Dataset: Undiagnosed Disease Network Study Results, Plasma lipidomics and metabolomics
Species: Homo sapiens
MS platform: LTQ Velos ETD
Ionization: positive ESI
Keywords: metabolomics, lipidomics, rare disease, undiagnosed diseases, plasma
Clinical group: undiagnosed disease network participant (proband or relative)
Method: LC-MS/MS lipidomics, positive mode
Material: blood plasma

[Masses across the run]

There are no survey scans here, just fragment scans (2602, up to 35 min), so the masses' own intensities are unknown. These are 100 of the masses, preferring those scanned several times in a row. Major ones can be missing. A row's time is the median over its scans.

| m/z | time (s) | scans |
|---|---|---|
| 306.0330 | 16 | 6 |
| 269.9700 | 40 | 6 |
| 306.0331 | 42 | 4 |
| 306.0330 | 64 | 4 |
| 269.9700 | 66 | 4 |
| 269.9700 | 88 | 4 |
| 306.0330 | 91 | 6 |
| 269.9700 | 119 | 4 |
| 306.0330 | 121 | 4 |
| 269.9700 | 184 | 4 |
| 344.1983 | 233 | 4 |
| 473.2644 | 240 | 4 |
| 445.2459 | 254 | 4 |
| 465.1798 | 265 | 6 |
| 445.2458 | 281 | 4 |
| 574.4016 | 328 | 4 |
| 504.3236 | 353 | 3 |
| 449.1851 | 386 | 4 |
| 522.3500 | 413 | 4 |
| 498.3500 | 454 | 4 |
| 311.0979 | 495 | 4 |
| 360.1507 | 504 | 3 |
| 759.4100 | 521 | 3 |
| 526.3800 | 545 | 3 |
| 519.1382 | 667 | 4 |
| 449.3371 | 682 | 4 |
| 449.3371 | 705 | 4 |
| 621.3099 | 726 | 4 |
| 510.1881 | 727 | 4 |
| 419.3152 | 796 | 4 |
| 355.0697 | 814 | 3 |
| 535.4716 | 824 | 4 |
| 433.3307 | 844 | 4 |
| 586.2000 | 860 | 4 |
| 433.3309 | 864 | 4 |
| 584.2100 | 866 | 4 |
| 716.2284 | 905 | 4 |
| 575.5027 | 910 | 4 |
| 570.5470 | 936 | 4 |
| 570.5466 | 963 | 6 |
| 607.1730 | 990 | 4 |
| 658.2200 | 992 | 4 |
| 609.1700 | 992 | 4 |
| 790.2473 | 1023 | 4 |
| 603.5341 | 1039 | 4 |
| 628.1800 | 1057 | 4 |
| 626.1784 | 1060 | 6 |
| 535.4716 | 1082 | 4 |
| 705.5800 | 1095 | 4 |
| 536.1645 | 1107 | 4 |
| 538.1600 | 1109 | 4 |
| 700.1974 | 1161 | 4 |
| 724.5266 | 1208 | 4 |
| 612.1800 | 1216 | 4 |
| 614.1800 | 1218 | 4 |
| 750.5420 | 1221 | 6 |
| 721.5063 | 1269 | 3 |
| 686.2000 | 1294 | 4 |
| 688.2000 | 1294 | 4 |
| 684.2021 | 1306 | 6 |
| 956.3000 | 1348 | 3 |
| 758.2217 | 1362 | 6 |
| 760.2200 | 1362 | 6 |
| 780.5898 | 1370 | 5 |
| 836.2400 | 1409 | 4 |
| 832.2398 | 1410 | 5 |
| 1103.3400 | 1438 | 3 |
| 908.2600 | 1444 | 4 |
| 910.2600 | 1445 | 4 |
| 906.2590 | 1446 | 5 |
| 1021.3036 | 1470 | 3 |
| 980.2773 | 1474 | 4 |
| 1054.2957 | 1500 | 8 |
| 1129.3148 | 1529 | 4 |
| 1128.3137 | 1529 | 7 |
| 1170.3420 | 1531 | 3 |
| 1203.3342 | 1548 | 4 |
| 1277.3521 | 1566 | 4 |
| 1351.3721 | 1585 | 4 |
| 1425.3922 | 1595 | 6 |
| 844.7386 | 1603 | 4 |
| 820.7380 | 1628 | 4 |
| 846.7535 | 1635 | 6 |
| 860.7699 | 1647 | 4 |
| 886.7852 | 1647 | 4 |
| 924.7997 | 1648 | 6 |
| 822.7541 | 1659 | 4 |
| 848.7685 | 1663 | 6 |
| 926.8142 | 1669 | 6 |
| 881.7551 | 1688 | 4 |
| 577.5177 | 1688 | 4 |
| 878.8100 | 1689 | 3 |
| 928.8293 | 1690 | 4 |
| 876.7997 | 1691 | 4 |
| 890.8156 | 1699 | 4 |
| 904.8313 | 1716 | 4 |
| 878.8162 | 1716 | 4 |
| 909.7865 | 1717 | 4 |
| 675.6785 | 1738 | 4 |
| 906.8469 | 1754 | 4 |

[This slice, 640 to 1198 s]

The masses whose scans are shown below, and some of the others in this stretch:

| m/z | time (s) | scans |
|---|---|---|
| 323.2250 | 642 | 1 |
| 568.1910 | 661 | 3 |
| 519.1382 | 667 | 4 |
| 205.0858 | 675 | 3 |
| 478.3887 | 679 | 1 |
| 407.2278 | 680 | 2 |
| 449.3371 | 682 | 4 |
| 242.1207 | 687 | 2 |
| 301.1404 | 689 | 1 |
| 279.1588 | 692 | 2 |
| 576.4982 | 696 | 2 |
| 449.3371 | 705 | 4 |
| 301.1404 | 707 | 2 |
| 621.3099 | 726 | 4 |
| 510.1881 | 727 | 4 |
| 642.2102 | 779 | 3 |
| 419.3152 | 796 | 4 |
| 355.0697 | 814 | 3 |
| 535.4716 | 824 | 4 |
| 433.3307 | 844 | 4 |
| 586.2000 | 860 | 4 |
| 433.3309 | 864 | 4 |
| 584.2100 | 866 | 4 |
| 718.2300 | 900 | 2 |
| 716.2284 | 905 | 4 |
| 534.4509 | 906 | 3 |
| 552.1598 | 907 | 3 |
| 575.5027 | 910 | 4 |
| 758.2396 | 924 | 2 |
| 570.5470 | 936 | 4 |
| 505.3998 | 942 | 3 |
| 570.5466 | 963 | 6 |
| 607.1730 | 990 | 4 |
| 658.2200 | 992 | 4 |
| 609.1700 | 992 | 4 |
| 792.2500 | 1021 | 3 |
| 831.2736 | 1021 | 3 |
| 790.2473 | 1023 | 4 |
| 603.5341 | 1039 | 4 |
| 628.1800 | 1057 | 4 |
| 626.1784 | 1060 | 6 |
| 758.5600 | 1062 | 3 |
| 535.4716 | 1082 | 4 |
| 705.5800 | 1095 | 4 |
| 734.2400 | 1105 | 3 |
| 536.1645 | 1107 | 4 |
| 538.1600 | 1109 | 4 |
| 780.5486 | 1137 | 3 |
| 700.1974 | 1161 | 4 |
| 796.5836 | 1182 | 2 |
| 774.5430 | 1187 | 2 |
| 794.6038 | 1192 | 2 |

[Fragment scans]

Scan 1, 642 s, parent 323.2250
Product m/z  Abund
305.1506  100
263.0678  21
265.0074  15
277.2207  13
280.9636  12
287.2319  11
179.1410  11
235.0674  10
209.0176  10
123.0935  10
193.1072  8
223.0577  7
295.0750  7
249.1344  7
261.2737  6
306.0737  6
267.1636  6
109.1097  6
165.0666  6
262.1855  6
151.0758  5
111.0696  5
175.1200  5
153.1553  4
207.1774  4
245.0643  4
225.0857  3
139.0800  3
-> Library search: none. Formula: undetermined. Precursor loses CH2O2 to 277.2207.

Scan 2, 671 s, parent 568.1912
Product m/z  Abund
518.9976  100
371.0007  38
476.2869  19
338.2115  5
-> Reads as siloxane background ion. This scan alone may not settle the call. (p = 0.93)

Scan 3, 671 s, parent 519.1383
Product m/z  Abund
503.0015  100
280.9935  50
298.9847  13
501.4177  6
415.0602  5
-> Reads as siloxane background ion. This scan alone may not settle the call. (p = 0.93)

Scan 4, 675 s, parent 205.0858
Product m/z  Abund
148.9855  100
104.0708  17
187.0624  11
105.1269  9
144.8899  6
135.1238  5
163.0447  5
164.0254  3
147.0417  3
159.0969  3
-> Ion formula probably C12H13O3+. This scan alone may not settle the call. Some main peaks are unassigned, so the spectrum may be mixed.

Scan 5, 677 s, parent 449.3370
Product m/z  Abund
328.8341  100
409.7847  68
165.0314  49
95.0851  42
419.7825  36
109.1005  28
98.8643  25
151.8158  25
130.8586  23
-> Ion formula probably C26H45N2O4+. This scan alone may not settle the call.

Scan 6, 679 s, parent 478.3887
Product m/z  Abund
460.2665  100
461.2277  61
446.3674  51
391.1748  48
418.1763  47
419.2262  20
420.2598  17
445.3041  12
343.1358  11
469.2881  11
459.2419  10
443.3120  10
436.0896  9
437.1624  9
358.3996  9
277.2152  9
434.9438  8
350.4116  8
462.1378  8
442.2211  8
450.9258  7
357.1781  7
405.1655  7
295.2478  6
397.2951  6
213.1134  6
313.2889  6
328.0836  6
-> Ion formula probably C29H52NO4+. Some main peaks are unassigned, so the spectrum may be mixed.

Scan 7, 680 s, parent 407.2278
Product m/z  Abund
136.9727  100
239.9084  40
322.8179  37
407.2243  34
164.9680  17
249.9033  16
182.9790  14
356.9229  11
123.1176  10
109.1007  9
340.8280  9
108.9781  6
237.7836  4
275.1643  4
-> Ion C20H39O4S2+, likely [M+H]+ of C20H38O4S2; structure open. (p = 0.87).
Annotated peaks: m/z 407.2243 C20H39O4S2+ precursor; m/z 182.9790 C4H7O4S2+; m/z 164.9680 C4H5O3S2+; m/z 136.9727 C3H5O2S2+; m/z 123.1176 C9H15+; m/z 109.1007 C8H13+; m/z 108.9781 C2H5OS2+
Structure candidates for C20H38O4S2 [M+H]+, most likely first: CCCCC(CC)COC(=O)CSSCC(=O)OCC(CC)CCCC 0.19; CCCCCCCCCCCCCCCCOC(=O)CSSCC(=O)O (in silico) 0.05; CC(C)CCCCCOC(=O)CSSCC(=O)OCCCCCC(C)C 0.04; octyl 2-[(2-octoxy-2-oxoethyl)disulfanyl]acetate, CCCCCCCCOC(=O)CSSCC(=O)OCCCCCCCC 0.04; CC(C)CCC(C)COC(=O)CSSCC(=O)OCC(C)CCC(C)C 0.03; not listed 0.65

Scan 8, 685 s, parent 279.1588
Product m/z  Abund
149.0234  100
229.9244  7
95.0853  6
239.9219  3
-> Ion C16H23O4+, likely [M+H]+ of C16H22O4; structure open. (p = 0.92). Likely class: Benzene and substituted derivatives.
Annotated peaks: m/z 149.0234 C8H5O3+; m/z 95.0853 C7H11+

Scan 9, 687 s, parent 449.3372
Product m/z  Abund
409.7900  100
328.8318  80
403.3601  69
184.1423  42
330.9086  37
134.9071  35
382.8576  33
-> Ion formula probably C26H45N2O4+. This scan alone may not settle the call.

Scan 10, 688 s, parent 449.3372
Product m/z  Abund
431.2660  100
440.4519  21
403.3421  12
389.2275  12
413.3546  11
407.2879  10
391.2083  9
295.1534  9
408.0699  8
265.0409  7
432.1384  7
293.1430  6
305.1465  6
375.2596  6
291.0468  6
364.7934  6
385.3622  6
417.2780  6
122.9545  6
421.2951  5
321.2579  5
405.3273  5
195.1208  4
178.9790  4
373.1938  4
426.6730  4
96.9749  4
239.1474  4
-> Ion formula C26H45N2O4+; adduct and structure open. This scan alone may not settle the call. Some main peaks are unassigned, so the spectrum may be mixed.

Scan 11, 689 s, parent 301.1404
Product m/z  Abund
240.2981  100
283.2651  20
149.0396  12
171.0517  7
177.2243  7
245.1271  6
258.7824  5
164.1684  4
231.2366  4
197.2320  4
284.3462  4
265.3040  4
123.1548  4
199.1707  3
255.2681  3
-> Ion formula C16H22NaO4+; adduct and structure open. This ion alone may not settle the call. Some main peaks are unassigned, so the spectrum may be mixed.

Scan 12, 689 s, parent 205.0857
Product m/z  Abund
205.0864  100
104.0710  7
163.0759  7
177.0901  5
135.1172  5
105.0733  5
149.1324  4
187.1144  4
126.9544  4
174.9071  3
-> Ion formula probably C12H13O3+.

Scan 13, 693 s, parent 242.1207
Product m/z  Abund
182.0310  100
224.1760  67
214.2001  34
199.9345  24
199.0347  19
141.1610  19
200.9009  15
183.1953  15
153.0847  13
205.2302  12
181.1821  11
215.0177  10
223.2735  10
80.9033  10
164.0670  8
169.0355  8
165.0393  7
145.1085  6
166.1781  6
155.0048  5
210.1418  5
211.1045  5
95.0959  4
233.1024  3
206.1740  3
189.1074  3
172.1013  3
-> Ion formula probably C12H20NO2S+. This scan alone may not settle the call. Some main peaks are unassigned, so the spectrum may be mixed.

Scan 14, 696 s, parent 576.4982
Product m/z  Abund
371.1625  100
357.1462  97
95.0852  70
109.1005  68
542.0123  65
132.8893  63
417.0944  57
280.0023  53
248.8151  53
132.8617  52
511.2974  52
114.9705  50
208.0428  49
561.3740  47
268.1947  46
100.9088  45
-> Ion formula probably C36H66NO4+. This scan alone may not settle the call.

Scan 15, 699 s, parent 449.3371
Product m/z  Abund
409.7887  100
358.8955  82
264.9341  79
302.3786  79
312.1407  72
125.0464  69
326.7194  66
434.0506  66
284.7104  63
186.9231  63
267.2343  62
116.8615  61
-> Ion formula C26H45N2O4+; adduct and structure open. This scan alone may not settle the call.

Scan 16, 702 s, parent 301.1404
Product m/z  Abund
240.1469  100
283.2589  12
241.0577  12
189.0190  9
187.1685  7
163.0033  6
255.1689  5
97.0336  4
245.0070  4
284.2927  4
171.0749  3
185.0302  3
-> Ion formula probably C16H22NaO4+. This scan alone may not settle the call.

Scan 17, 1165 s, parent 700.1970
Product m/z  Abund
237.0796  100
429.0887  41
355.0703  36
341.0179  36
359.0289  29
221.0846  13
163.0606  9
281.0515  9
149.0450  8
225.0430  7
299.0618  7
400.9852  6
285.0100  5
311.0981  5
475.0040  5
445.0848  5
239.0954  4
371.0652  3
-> Reads as siloxane background ion. (p = 0.95)

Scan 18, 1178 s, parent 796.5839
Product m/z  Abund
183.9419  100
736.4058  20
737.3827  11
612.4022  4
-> Ion formula probably C45H83NO8P+.

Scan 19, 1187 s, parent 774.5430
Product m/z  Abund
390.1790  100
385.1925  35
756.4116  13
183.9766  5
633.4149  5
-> Ion formula C45H77NO7P+; adduct and structure open. (p = 0.95). Likely class: Glycerophospholipids. This scan alone may not settle the call.
Annotated peaks: m/z 390.1790 C18H31O7P+•; m/z 385.1925 C23H30O3P+

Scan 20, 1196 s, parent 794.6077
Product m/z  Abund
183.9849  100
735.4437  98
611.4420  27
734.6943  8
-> Ion formula C46H85NO7P+; adduct and structure open. This scan alone may not settle the call. Some main peaks are unassigned, so the spectrum may be mixed.

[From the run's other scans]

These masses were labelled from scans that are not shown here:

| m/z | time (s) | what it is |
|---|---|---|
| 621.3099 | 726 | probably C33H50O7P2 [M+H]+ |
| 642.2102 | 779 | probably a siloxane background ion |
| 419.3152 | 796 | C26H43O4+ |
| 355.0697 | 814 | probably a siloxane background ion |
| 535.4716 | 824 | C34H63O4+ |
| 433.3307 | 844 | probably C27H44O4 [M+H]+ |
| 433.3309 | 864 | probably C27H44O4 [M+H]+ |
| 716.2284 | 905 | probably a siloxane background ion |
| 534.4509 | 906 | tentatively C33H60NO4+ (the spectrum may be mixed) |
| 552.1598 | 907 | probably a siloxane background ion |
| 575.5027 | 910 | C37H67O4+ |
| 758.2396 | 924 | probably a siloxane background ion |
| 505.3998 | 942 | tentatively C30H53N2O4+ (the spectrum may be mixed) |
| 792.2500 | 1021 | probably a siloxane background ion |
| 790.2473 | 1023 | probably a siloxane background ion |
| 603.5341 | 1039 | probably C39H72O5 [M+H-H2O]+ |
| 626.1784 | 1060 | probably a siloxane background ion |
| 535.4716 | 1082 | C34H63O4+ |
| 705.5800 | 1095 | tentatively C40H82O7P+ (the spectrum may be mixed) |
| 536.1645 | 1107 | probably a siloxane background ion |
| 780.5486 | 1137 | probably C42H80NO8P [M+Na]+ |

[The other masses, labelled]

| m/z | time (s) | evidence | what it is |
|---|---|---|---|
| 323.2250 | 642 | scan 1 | unlabelled |
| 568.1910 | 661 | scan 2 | probably a siloxane background ion |
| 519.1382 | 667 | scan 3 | probably a siloxane background ion |
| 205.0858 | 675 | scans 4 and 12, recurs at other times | tentatively C12H13O3+ (the spectrum may be mixed) (perhaps background, or a peak's tail) |
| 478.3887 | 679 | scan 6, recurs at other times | tentatively C29H52NO4+ (the spectrum may be mixed) (perhaps background, or a peak's tail) |
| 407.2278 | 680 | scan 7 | probably C20H38O4S2 [M+H]+ |
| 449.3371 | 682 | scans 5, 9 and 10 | tentatively C26H45N2O4+ |
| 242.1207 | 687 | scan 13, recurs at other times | tentatively C12H20NO2S+ (the spectrum may be mixed) (perhaps background, or a peak's tail) |
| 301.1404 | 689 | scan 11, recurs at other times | probably C16H22NaO4+ (the spectrum may be mixed) (perhaps background, or a peak's tail) |
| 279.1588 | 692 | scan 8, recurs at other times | probably C16H22O4 [M+H]+ (perhaps background, or a peak's tail) |
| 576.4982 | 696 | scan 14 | tentatively C36H66NO4+ |
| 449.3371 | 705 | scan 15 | probably C26H45N2O4+ |
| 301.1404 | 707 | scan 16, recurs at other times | tentatively C16H22NaO4+ (perhaps background, or a peak's tail) |
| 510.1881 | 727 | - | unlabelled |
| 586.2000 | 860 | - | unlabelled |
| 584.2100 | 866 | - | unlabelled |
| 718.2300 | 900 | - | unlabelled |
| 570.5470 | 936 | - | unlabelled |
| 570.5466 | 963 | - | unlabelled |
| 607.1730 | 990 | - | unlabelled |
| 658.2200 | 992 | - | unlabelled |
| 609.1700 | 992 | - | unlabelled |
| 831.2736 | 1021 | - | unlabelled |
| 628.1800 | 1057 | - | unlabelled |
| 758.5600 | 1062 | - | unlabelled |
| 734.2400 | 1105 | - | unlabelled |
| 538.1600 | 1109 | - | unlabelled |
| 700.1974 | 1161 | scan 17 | probably a siloxane background ion |
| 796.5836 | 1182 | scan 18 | tentatively C45H83NO8P+ |
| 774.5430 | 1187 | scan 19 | probably C45H77NO7P+ |
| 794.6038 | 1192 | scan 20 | probably C46H85NO7P+ (the spectrum may be mixed) |